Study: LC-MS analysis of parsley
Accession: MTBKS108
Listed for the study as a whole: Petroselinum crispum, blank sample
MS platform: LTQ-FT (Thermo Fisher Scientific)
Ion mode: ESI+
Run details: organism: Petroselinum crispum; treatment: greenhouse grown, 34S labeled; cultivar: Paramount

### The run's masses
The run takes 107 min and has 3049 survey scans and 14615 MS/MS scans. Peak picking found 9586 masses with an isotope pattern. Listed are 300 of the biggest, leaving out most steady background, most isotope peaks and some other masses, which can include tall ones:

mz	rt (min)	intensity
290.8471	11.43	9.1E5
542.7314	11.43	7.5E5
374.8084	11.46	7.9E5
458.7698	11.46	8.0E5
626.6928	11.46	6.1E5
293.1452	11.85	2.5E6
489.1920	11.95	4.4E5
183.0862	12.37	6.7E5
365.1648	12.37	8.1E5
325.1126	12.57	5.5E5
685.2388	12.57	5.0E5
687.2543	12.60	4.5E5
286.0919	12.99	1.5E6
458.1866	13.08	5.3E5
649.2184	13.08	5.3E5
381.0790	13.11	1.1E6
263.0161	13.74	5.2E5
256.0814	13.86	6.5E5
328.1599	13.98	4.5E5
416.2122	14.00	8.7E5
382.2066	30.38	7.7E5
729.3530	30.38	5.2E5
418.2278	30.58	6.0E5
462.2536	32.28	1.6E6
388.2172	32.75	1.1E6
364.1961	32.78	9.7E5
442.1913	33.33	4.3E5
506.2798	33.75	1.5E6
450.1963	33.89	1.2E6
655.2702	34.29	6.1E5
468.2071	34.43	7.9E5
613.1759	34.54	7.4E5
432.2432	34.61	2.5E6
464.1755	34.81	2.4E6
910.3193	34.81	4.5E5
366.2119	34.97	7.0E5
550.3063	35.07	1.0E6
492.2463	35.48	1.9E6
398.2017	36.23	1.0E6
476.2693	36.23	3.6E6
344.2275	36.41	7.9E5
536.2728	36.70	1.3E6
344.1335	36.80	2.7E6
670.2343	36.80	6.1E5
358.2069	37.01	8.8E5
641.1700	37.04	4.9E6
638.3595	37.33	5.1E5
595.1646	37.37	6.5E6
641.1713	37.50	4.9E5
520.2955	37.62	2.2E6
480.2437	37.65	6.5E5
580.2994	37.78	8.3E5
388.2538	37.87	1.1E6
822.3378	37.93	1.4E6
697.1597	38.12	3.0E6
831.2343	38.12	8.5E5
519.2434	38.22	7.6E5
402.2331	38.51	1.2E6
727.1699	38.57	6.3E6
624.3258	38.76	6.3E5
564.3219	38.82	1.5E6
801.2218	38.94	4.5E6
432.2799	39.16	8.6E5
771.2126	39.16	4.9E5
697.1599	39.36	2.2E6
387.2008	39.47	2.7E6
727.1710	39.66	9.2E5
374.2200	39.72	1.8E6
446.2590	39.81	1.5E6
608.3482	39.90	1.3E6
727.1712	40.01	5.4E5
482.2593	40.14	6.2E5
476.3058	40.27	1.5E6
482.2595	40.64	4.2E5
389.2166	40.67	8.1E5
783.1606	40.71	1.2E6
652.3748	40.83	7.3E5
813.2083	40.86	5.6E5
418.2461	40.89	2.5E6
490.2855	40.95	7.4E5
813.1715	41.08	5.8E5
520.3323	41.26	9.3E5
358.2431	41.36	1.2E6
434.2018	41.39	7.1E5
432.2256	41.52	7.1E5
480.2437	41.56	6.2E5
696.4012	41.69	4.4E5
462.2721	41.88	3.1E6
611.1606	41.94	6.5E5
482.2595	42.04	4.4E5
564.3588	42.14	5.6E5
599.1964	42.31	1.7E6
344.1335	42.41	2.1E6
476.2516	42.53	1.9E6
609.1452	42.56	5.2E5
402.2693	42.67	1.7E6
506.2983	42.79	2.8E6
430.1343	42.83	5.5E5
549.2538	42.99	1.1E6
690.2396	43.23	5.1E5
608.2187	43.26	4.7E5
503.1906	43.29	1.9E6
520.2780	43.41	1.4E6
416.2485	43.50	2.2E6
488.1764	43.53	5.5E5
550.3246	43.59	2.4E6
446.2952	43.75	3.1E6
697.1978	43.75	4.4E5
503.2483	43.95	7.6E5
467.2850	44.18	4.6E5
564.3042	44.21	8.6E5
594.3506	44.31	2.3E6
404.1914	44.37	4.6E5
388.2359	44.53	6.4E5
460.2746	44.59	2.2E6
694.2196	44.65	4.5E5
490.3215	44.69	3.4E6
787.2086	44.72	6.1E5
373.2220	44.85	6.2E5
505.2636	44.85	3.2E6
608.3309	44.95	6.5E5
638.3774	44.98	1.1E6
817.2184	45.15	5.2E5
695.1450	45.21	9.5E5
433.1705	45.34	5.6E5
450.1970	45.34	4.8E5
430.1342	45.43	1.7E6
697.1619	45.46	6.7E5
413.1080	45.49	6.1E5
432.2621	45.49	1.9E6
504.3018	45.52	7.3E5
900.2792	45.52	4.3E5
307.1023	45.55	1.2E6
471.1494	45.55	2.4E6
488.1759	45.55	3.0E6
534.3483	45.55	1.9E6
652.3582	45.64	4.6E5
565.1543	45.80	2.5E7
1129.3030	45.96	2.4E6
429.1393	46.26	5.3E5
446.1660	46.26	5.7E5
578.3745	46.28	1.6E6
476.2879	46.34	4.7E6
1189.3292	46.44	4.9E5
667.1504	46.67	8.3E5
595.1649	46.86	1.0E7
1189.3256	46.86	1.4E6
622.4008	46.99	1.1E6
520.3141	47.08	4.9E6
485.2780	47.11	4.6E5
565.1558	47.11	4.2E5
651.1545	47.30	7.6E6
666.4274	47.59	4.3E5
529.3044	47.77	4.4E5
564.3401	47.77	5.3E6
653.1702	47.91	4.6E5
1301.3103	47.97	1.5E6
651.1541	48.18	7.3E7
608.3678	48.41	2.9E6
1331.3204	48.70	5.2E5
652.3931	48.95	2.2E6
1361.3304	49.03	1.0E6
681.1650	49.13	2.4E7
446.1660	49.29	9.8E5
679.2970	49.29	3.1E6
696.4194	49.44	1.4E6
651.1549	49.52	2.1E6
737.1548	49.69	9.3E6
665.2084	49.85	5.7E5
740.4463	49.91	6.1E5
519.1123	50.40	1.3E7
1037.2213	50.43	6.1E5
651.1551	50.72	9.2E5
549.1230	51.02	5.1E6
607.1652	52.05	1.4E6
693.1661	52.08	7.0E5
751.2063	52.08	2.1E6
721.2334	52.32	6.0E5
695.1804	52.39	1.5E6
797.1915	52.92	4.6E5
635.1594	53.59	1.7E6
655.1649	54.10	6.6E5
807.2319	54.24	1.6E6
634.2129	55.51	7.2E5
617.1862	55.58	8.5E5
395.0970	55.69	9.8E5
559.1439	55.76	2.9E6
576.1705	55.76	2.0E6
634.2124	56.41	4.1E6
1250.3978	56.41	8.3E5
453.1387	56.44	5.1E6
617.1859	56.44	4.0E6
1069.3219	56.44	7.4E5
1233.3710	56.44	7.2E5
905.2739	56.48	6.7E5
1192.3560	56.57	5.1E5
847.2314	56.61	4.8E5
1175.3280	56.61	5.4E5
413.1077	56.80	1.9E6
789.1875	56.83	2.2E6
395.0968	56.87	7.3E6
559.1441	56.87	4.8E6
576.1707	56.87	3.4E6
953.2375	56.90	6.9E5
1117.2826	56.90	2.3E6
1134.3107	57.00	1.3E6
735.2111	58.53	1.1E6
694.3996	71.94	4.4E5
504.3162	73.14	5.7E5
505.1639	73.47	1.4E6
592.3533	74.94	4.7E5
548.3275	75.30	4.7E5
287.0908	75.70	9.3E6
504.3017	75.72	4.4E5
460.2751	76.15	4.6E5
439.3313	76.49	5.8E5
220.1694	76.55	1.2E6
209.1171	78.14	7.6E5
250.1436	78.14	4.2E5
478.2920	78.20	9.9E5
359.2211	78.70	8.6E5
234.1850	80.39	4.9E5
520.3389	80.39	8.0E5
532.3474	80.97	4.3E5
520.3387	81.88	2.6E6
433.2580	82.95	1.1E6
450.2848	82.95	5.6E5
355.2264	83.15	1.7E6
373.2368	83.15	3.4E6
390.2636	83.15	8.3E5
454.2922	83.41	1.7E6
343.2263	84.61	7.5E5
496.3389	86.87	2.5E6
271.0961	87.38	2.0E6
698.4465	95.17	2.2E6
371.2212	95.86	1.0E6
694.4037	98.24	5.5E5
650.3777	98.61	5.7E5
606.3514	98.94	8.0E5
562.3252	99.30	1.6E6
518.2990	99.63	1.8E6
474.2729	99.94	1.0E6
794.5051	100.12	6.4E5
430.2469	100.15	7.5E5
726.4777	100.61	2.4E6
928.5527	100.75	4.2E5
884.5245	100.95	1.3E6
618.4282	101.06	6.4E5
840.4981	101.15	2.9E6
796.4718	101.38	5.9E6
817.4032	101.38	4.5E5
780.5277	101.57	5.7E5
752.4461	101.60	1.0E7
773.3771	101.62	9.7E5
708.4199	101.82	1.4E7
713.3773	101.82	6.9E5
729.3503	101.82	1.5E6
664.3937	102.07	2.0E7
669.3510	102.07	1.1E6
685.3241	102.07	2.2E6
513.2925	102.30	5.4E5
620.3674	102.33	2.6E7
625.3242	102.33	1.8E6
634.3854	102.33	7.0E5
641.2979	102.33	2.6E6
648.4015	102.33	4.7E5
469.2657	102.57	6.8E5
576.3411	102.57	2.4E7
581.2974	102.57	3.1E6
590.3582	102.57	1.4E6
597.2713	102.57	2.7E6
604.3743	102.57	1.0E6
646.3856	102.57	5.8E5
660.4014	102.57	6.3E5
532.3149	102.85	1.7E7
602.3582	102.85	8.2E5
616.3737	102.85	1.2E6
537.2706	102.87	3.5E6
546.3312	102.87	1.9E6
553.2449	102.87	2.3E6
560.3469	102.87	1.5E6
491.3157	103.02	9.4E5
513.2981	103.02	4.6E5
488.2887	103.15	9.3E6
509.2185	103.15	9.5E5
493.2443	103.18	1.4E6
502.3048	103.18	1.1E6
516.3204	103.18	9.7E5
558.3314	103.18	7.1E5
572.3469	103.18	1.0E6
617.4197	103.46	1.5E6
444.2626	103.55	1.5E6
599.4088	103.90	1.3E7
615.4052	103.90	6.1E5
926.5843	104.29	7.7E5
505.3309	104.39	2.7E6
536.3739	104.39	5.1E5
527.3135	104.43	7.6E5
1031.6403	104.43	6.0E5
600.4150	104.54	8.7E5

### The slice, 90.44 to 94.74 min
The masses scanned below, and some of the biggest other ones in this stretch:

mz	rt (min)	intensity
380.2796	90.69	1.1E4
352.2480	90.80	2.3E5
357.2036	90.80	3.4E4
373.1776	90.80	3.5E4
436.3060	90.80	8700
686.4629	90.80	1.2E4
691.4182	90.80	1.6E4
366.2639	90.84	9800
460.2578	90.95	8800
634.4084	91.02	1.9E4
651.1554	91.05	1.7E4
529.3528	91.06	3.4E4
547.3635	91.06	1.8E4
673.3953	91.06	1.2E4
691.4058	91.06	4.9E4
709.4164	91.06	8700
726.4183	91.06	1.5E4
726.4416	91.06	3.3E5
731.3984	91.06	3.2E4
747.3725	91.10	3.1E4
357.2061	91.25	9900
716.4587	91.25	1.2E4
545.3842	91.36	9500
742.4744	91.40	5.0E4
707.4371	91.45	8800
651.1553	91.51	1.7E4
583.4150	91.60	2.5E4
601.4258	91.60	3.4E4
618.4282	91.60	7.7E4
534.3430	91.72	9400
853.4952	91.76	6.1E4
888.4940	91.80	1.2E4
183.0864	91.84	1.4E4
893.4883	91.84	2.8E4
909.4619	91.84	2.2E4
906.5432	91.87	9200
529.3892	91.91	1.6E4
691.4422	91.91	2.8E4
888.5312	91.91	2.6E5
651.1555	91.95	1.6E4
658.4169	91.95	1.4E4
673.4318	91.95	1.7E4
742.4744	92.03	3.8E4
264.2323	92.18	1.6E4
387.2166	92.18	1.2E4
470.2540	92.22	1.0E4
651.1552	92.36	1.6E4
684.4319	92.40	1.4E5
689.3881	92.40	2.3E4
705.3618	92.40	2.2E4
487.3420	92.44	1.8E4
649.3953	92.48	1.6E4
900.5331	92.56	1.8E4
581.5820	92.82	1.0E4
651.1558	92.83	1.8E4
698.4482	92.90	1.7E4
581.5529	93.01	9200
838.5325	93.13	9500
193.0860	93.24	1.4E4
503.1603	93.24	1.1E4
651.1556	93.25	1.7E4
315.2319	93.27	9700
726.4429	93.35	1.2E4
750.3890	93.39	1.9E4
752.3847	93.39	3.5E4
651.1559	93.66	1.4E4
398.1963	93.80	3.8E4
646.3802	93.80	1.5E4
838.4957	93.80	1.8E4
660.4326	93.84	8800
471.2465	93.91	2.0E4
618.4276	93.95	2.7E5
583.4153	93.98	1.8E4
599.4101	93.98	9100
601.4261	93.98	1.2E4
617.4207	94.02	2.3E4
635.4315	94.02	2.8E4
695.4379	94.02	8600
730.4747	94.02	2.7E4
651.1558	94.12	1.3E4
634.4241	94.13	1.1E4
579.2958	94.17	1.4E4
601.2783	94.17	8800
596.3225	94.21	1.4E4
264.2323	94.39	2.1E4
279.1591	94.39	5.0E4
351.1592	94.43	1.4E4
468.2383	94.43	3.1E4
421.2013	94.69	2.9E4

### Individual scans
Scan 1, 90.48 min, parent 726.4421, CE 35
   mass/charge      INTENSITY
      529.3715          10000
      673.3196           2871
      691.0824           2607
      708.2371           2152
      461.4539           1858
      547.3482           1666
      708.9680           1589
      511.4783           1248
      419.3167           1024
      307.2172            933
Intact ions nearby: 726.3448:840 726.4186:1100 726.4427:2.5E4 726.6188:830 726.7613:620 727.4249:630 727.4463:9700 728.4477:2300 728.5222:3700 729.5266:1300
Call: Best ion formula, uncertain: C38H64NO12+. Confidence 0.54.
Fragment ions: 547.3482: C28H51O10+; 529.3715: C29H53O8+; 419.3167: C26H43O4+
Chance of each structure for C38H60O12 [M+NH4]+: CC1CCC2(OC1)OC1CC3C4CC=C5CC(OC6OC(COC7OCC(O)C(O)C7O)C(O)C(O)C6O)CCC5(C)C4CCC3(C)C1C2C 0.09; CC1CCC2(OC1)OC1CC3C4CC=C5CC(OC6OC(CO)C(OC7OCC(O)(CO)C7O)C(O)C6O)CCC5(C)C4CCC3(C)C1C2C 0.04; Sprengerinin A, CC1CCC2(OC1)OC1CC3C4CC=C5CC(OC6OC(CO)C(OC7OCC(O)C(O)C7O)C(O)C6O)CCC5(C)C4CCC3(C)C1C2C 0.03; other 0.84

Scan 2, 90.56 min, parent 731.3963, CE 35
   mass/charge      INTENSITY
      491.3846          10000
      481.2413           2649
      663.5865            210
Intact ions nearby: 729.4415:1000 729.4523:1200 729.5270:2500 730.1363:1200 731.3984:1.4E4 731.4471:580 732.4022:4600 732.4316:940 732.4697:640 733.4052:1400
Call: Comes out with scan 1, and together they fit one molecule, C38H60O12, as [M+NH4]+ there and [M+Na]+ here. From this scan alone: Candidate ion formulas, none certain: C35H59N2O14+ 0.16. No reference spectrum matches.

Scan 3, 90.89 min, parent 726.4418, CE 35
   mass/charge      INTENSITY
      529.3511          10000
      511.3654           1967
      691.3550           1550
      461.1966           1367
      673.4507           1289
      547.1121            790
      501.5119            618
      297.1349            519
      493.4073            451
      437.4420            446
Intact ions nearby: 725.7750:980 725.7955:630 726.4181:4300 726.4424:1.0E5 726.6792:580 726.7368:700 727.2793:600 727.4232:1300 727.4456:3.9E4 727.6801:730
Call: Best ion formula, uncertain: C38H64NO12+. Confidence 0.54.
Fragment ions: 529.3511: C32H49O6+

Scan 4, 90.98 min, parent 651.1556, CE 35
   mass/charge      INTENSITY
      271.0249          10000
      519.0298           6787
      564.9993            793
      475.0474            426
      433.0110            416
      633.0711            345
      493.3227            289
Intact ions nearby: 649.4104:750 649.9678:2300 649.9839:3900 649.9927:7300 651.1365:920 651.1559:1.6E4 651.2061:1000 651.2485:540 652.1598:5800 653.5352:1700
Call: Composition C29H31O17+; not identified further. This scan alone may not settle the call. Confidence 0.98.

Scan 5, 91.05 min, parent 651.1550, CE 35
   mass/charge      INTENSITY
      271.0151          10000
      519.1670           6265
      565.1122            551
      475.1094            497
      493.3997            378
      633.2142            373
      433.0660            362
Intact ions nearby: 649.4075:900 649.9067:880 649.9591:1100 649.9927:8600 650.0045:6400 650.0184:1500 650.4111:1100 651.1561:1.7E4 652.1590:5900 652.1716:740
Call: Composition C29H31O17+; not identified further. This scan alone may not settle the call.

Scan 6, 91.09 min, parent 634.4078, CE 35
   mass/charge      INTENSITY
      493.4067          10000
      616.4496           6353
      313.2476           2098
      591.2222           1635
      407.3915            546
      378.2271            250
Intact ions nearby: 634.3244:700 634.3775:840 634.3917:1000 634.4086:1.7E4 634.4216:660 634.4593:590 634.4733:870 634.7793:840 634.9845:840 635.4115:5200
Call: Best ion formula, uncertain: C32H61NO9P+. This scan alone may not settle the call. Some main peaks are unassigned, so the spectrum may be mixed.

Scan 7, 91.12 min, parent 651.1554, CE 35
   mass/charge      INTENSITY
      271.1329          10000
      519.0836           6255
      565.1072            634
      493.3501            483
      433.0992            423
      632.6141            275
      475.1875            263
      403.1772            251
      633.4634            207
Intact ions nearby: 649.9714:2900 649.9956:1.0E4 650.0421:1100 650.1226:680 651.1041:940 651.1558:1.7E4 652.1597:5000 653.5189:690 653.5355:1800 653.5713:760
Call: Composition C29H31O17+; not identified further. This scan alone may not settle the call. Confidence 0.98.
Fragment ions: 433.0992: C17H21O13+; 271.1329: C17H19O3+

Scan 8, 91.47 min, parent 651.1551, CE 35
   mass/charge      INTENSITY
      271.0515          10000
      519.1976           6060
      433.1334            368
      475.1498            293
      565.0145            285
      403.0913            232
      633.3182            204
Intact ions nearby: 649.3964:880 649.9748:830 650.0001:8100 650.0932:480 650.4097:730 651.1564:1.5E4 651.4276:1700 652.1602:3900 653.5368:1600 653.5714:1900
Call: Composition C29H31O17+; not identified further. This scan alone may not settle the call.

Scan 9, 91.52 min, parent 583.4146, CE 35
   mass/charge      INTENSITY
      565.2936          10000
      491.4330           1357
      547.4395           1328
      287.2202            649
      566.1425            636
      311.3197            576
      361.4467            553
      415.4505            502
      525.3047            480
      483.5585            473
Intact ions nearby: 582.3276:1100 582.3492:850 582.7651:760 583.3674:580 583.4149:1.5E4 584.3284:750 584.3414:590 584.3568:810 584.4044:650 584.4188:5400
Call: Best ion formula, uncertain: C40H55O3+. This ion alone may not settle the call. Some main peaks are unassigned, so the spectrum may be mixed.

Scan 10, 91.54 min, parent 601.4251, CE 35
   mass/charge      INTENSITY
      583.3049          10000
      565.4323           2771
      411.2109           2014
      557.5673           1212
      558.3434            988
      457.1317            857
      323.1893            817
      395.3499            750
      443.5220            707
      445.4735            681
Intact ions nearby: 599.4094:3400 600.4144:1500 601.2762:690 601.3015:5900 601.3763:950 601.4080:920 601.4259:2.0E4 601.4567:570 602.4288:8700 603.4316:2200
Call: Best ion formula, uncertain: C40H57O4+. This scan alone may not settle the call. Some main peaks are unassigned, so the spectrum may be mixed.

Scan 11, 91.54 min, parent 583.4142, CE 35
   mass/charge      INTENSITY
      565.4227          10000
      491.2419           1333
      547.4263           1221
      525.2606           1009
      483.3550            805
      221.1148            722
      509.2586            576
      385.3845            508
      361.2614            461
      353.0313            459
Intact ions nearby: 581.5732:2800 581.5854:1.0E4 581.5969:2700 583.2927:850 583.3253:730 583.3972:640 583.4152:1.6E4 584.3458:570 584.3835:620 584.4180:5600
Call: Best ion formula, uncertain: C40H55O3+. This ion alone may not settle the call. Some main peaks are unassigned, so the spectrum may be mixed.

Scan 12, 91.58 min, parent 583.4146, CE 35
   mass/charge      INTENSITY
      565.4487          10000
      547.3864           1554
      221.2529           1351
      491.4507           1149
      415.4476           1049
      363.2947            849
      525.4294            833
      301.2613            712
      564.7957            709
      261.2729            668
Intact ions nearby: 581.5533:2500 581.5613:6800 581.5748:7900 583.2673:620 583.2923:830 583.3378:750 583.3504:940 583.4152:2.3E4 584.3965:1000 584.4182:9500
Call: Best ion formula, uncertain: C40H55O3+. This ion alone may not settle the call. Some main peaks are unassigned, so the spectrum may be mixed.

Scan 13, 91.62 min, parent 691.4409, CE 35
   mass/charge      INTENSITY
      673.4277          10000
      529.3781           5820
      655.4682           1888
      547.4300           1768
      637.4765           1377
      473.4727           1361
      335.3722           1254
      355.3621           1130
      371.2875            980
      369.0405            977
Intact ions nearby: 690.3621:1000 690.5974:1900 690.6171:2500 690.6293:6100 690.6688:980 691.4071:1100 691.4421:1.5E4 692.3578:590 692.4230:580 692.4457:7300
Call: Best ion formula, uncertain: C39H63O10+.

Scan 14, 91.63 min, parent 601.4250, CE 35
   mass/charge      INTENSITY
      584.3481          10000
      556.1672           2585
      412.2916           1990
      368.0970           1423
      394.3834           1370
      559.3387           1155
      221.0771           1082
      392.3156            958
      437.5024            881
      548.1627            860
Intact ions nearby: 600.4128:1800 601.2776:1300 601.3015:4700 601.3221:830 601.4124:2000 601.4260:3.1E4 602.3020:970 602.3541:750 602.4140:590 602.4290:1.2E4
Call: Best ion formula, uncertain: C40H57O4+. This scan alone may not settle the call. Some main peaks are unassigned, so the spectrum may be mixed.

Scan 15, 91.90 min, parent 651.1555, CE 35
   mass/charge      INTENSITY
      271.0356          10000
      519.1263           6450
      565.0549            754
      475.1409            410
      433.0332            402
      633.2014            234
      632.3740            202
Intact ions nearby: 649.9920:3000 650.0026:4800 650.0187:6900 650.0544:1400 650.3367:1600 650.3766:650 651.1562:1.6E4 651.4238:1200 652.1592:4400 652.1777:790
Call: Composition C29H31O17+; not identified further. This scan alone may not settle the call. Some main peaks are unassigned, so the spectrum may be mixed.

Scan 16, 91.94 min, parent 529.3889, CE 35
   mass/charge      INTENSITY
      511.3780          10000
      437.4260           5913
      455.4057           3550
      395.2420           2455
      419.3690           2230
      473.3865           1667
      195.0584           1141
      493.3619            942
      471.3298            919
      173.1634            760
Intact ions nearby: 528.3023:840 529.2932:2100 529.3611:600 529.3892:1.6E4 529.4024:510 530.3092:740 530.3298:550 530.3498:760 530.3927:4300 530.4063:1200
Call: Best ion formula, uncertain: C33H53O5+. Some main peaks are unassigned, so the spectrum may be mixed.

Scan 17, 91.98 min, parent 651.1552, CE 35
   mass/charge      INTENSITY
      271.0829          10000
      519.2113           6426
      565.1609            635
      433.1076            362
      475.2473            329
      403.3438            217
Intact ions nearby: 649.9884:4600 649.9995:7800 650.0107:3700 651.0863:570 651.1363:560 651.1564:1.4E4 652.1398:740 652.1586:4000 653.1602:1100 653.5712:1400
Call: Composition C29H31O17+; not identified further. This scan alone may not settle the call.

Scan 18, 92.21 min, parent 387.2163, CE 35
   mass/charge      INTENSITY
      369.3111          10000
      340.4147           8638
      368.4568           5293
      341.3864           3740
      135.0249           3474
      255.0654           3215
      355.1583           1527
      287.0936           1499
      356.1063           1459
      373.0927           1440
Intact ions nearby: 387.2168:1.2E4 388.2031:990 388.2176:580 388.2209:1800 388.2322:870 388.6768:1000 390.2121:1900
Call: Best ion formula, uncertain: C23H31O5+. This scan alone may not settle the call. Some main peaks are unassigned, so the spectrum may be mixed.

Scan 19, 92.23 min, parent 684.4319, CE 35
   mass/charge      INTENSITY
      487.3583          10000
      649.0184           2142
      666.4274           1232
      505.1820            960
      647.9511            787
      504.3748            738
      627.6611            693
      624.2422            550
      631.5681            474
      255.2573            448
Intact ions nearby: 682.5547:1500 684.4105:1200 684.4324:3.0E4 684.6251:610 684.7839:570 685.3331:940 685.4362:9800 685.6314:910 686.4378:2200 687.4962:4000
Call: Best ion formula, uncertain: C36H62NO11+. Confidence 0.54.
Fragment ions: 487.3583: C34H47O2+

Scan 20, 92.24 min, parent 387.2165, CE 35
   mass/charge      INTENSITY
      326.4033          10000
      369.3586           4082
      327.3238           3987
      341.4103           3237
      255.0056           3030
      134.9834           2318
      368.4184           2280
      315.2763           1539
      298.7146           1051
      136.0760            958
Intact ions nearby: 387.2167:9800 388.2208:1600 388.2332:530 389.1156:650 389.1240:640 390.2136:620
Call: Best ion formula, uncertain: C23H31O5+. This scan alone may not settle the call. Some main peaks are unassigned, so the spectrum may be mixed.

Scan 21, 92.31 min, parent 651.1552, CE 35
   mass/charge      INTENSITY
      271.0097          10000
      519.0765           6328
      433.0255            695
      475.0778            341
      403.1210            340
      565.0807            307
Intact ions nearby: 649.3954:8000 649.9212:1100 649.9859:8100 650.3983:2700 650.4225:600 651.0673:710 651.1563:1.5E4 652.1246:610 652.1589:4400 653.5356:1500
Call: Composition C29H31O17+; not identified further. This scan alone may not settle the call. Confidence 0.97.
Fragment ions: 519.0765: C23H19O14+; 433.0255: C15H13O15+; 271.0097: C10H7O9+

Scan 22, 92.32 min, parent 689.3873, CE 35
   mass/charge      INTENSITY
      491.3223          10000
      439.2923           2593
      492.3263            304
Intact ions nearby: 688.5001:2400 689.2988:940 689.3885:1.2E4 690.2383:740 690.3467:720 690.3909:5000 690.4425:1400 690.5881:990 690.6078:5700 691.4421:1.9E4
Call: Comes out with scan 19, and together they fit one molecule, C36H58O11, as [M+NH4]+ there and [M+Na]+ here. From this scan alone: Candidate ion formulas, none certain: C37H54N4NaO7+ 0.11. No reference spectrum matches.

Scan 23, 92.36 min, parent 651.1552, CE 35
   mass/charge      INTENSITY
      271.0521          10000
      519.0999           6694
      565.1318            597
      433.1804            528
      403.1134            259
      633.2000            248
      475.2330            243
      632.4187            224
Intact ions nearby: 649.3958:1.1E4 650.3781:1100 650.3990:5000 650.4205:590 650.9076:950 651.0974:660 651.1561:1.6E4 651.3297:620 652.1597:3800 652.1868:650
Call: Composition C29H31O17+; not identified further. This scan alone may not settle the call.

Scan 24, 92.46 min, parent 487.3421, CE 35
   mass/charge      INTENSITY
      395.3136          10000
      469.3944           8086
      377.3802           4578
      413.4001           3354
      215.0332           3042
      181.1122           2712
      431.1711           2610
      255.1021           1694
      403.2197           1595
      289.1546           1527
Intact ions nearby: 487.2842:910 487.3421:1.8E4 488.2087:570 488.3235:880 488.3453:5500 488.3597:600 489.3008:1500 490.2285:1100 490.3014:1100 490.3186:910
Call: Best ion formula, uncertain: C30H47O5+. Some main peaks are unassigned, so the spectrum may be mixed.

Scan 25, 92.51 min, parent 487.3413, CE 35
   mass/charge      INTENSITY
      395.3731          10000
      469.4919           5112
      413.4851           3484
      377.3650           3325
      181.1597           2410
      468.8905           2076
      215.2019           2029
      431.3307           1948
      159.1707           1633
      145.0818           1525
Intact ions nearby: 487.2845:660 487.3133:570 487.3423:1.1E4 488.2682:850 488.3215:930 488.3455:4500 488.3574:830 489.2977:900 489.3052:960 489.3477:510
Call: Best ion formula, uncertain: C30H47O5+. Some main peaks are unassigned, so the spectrum may be mixed.

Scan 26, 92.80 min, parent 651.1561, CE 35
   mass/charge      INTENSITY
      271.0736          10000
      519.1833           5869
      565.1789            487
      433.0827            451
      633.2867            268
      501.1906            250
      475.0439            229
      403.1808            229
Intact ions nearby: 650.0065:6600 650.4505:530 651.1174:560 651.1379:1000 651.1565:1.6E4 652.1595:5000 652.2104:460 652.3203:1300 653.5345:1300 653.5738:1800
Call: Composition C29H31O17+; not identified further. This scan alone may not settle the call.

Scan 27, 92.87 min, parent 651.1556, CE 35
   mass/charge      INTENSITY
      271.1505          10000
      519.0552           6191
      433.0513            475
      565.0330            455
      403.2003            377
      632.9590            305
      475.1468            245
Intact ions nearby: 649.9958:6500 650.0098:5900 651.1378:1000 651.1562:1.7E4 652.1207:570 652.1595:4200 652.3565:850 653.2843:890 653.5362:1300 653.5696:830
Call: Composition C29H31O17+; not identified further. This scan alone may not settle the call.

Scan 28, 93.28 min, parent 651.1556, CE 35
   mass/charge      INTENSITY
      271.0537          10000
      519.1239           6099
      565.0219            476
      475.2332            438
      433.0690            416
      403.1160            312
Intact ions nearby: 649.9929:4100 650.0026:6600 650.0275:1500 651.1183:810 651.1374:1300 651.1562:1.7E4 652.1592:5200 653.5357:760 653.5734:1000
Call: Composition C29H31O17+; not identified further. This scan alone may not settle the call. Confidence 0.98.

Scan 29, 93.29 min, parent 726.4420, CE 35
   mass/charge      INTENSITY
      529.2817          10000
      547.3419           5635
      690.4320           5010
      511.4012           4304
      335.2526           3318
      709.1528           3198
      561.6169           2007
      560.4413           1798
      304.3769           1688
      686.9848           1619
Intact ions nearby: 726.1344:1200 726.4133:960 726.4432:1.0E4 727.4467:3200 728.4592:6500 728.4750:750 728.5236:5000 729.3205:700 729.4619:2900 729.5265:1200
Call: Best ion formula, uncertain: C38H64NO12+. This scan alone may not settle the call. Some main peaks are unassigned, so the spectrum may be mixed.

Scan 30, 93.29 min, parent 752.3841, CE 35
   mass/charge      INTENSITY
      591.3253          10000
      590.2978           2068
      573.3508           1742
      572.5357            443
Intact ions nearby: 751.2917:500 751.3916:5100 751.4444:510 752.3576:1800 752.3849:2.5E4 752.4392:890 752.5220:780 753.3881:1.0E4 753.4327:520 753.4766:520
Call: Candidate ion formulas, none certain: C38H58NO14+ 0.45. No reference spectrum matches.

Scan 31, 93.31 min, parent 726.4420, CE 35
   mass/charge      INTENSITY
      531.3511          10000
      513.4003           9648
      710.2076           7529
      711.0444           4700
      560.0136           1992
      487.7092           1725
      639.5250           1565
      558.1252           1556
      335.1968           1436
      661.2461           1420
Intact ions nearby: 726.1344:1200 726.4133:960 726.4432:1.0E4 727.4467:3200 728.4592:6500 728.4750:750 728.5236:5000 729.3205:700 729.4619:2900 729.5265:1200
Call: Best ion formula, uncertain: C38H64NO12+. This scan alone may not settle the call. Some main peaks are unassigned, so the spectrum may be mixed.

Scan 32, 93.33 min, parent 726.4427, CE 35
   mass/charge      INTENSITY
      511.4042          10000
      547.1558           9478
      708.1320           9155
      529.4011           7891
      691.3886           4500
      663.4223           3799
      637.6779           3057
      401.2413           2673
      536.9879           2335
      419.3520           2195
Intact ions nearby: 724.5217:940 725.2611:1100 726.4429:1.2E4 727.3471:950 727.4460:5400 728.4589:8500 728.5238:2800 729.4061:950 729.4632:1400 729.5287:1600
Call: Best ion formula, uncertain: C38H64NO12+. This scan alone may not settle the call.

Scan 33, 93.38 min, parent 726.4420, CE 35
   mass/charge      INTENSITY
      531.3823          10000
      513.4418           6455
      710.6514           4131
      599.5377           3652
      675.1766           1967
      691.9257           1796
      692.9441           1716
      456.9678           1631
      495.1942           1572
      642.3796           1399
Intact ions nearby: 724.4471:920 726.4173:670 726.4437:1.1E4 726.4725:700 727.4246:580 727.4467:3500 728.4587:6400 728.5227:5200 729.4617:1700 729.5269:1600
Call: Best ion formula, uncertain: C38H64NO12+. This scan alone may not settle the call.

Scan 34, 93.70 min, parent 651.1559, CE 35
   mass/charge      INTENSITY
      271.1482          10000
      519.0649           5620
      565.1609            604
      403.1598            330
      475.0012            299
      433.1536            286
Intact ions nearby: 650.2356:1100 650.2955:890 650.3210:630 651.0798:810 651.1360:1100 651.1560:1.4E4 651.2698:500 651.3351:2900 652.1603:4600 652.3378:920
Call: Candidate ion formulas, none certain: C26H35O17S+ 0.26. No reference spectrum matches.

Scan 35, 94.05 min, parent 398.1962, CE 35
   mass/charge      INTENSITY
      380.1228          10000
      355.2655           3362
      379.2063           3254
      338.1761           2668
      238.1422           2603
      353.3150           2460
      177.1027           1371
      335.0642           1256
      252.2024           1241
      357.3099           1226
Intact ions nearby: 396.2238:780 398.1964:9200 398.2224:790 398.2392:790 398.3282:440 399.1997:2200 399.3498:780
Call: Neutral losses: C2H4O2 to 338.1761. Formula: undetermined. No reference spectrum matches.

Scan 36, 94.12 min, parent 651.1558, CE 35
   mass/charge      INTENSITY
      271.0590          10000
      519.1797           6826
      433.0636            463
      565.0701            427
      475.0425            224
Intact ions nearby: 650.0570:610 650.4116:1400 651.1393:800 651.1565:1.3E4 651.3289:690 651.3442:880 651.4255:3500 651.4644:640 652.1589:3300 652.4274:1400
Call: Composition C29H31O17+; not identified further. This scan alone may not settle the call. Confidence 0.98.
Fragment ions: 271.0590: C15H11O5+

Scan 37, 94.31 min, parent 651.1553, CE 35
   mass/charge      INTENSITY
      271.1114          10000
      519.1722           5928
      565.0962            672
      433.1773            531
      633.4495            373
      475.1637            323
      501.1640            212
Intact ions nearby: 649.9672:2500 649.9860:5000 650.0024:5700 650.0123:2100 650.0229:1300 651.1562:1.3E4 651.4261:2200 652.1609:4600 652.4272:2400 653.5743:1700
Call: Composition C29H31O17+; not identified further. This scan alone may not settle the call. Confidence 0.98.
Fragment ions: 565.0962: C28H21O13+; 271.1114: C20H15O+

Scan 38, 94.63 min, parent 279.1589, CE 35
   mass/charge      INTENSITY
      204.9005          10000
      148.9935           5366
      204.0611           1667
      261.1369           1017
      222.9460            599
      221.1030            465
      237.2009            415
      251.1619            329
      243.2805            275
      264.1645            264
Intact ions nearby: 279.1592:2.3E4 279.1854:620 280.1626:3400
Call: Composition C16H23O4+; not identified further. This scan alone may not settle the call. Some main peaks are unassigned, so the spectrum may be mixed.

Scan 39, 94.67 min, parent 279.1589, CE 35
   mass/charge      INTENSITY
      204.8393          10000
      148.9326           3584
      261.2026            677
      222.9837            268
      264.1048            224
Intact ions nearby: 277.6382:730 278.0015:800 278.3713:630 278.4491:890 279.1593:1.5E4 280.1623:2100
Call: Composition C16H23O4+; not identified further. This scan alone may not settle the call. Some main peaks are unassigned, so the spectrum may be mixed.

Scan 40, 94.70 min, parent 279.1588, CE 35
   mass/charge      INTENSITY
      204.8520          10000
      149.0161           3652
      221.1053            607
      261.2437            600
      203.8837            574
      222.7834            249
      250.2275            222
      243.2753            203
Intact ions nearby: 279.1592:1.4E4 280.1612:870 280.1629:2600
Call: Composition C16H23O4+; not identified further. This scan alone may not settle the call. Some main peaks are unassigned, so the spectrum may be mixed.

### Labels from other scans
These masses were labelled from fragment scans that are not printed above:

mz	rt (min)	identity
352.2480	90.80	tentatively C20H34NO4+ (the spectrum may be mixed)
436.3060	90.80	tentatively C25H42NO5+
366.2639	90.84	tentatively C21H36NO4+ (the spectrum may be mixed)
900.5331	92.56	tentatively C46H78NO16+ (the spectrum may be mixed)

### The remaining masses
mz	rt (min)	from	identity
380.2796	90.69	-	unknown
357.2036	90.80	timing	probably [M+Na]+ of the molecule that gives 352.2480 (tentatively C20H30O4)
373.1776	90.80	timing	probably [M+K]+ of the molecule that gives 352.2480 (tentatively C20H30O4)
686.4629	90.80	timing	probably [2M+NH4]+ of the molecule that gives 352.2480 (tentatively C20H30O4)
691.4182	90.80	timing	probably [2M+Na]+ of the molecule that gives 352.2480 (tentatively C20H30O4)
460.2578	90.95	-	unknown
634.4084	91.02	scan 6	tentatively C32H61NO9P+ (the spectrum may be mixed)
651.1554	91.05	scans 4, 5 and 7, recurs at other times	probably C29H31O17+ (perhaps background, or a peak's tail)
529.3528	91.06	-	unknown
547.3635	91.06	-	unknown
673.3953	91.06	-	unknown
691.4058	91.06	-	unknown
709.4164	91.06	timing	probably [M+H]+ of the molecule that gives 726.4416 (tentatively C38H60O12)
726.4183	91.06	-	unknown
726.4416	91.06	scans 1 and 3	tentatively C38H64NO12+, which with 709.4164, 731.3984 and 747.3725 fits [M+NH4]+ of C38H60O12
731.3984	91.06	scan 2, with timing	probably [M+Na]+ of the molecule that gives 726.4416 (tentatively C38H60O12)
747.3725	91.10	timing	probably [M+K]+ of the molecule that gives 726.4416 (tentatively C38H60O12)
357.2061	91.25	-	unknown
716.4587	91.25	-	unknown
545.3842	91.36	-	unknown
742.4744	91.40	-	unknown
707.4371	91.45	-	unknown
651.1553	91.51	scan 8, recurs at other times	probably C29H31O17+ (perhaps background, or a peak's tail)
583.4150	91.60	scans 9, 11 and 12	tentatively C40H55O3+ (the spectrum may be mixed)
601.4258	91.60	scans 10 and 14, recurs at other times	tentatively C40H57O4+ (the spectrum may be mixed) (perhaps background, or a peak's tail)
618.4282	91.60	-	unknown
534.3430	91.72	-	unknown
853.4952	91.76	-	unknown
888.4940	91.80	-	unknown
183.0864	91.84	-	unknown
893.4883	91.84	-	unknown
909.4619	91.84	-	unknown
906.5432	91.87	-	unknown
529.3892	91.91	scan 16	tentatively C33H53O5+ (the spectrum may be mixed)
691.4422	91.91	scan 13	tentatively C39H63O10+
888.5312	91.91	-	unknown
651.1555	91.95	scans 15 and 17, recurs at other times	probably C29H31O17+ (the spectrum may be mixed) (perhaps background, or a peak's tail)
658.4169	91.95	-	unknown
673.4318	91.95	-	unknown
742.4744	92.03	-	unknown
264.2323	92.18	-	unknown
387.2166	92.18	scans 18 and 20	tentatively C23H31O5+ (the spectrum may be mixed)
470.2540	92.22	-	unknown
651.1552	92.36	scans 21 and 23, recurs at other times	probably C29H31O17+ (perhaps background, or a peak's tail)
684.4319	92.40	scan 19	tentatively C36H62NO11+, which with 689.3881 and 705.3618 fits [M+NH4]+ of C36H58O11
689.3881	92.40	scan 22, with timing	probably [M+Na]+ of the molecule that gives 684.4319 (tentatively C36H58O11)
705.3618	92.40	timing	probably [M+K]+ of the molecule that gives 684.4319 (tentatively C36H58O11)
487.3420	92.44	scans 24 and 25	tentatively C30H47O5+ (the spectrum may be mixed)
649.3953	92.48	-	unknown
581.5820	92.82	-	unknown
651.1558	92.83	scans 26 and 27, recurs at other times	probably C29H31O17+ (perhaps background, or a peak's tail)
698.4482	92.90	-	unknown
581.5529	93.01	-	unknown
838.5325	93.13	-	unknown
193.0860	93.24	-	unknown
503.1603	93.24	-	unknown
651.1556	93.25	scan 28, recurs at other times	probably C29H31O17+ (perhaps background, or a peak's tail)
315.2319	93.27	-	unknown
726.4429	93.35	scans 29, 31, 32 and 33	tentatively C38H64NO12+ (the spectrum may be mixed)
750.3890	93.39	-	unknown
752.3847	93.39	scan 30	unknown
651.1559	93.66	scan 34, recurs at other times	unknown (perhaps background, or a peak's tail)
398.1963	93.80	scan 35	unknown
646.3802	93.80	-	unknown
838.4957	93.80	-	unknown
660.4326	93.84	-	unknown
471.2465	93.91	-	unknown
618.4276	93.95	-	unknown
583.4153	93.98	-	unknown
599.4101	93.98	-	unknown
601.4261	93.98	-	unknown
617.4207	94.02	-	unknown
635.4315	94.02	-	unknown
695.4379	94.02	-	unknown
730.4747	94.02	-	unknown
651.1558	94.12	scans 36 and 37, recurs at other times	probably C29H31O17+ (perhaps background, or a peak's tail)
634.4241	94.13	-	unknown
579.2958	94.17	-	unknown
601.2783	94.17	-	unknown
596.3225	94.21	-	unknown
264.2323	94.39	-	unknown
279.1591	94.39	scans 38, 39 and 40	probably C16H23O4+ (the spectrum may be mixed)
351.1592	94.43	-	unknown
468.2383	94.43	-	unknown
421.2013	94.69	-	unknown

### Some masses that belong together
- At 90.80 min, 5 masses probably come from one molecule, C20H30O4: 352.2480 [M+NH4]+, 357.2036 [M+Na]+, 373.1776 [M+K]+, 691.4182 [2M+Na]+ and 686.4629 [2M+NH4]+.
- At 91.06 min, 4 masses probably come from one molecule, C38H60O12: 726.4416 [M+NH4]+, 709.4164 [M+H]+, 731.3984 [M+Na]+ and 747.3725 [M+K]+.
- At 92.40 min, 3 masses probably come from one molecule, C36H58O11: 684.4319 [M+NH4]+, 689.3881 [M+Na]+ and 705.3618 [M+K]+.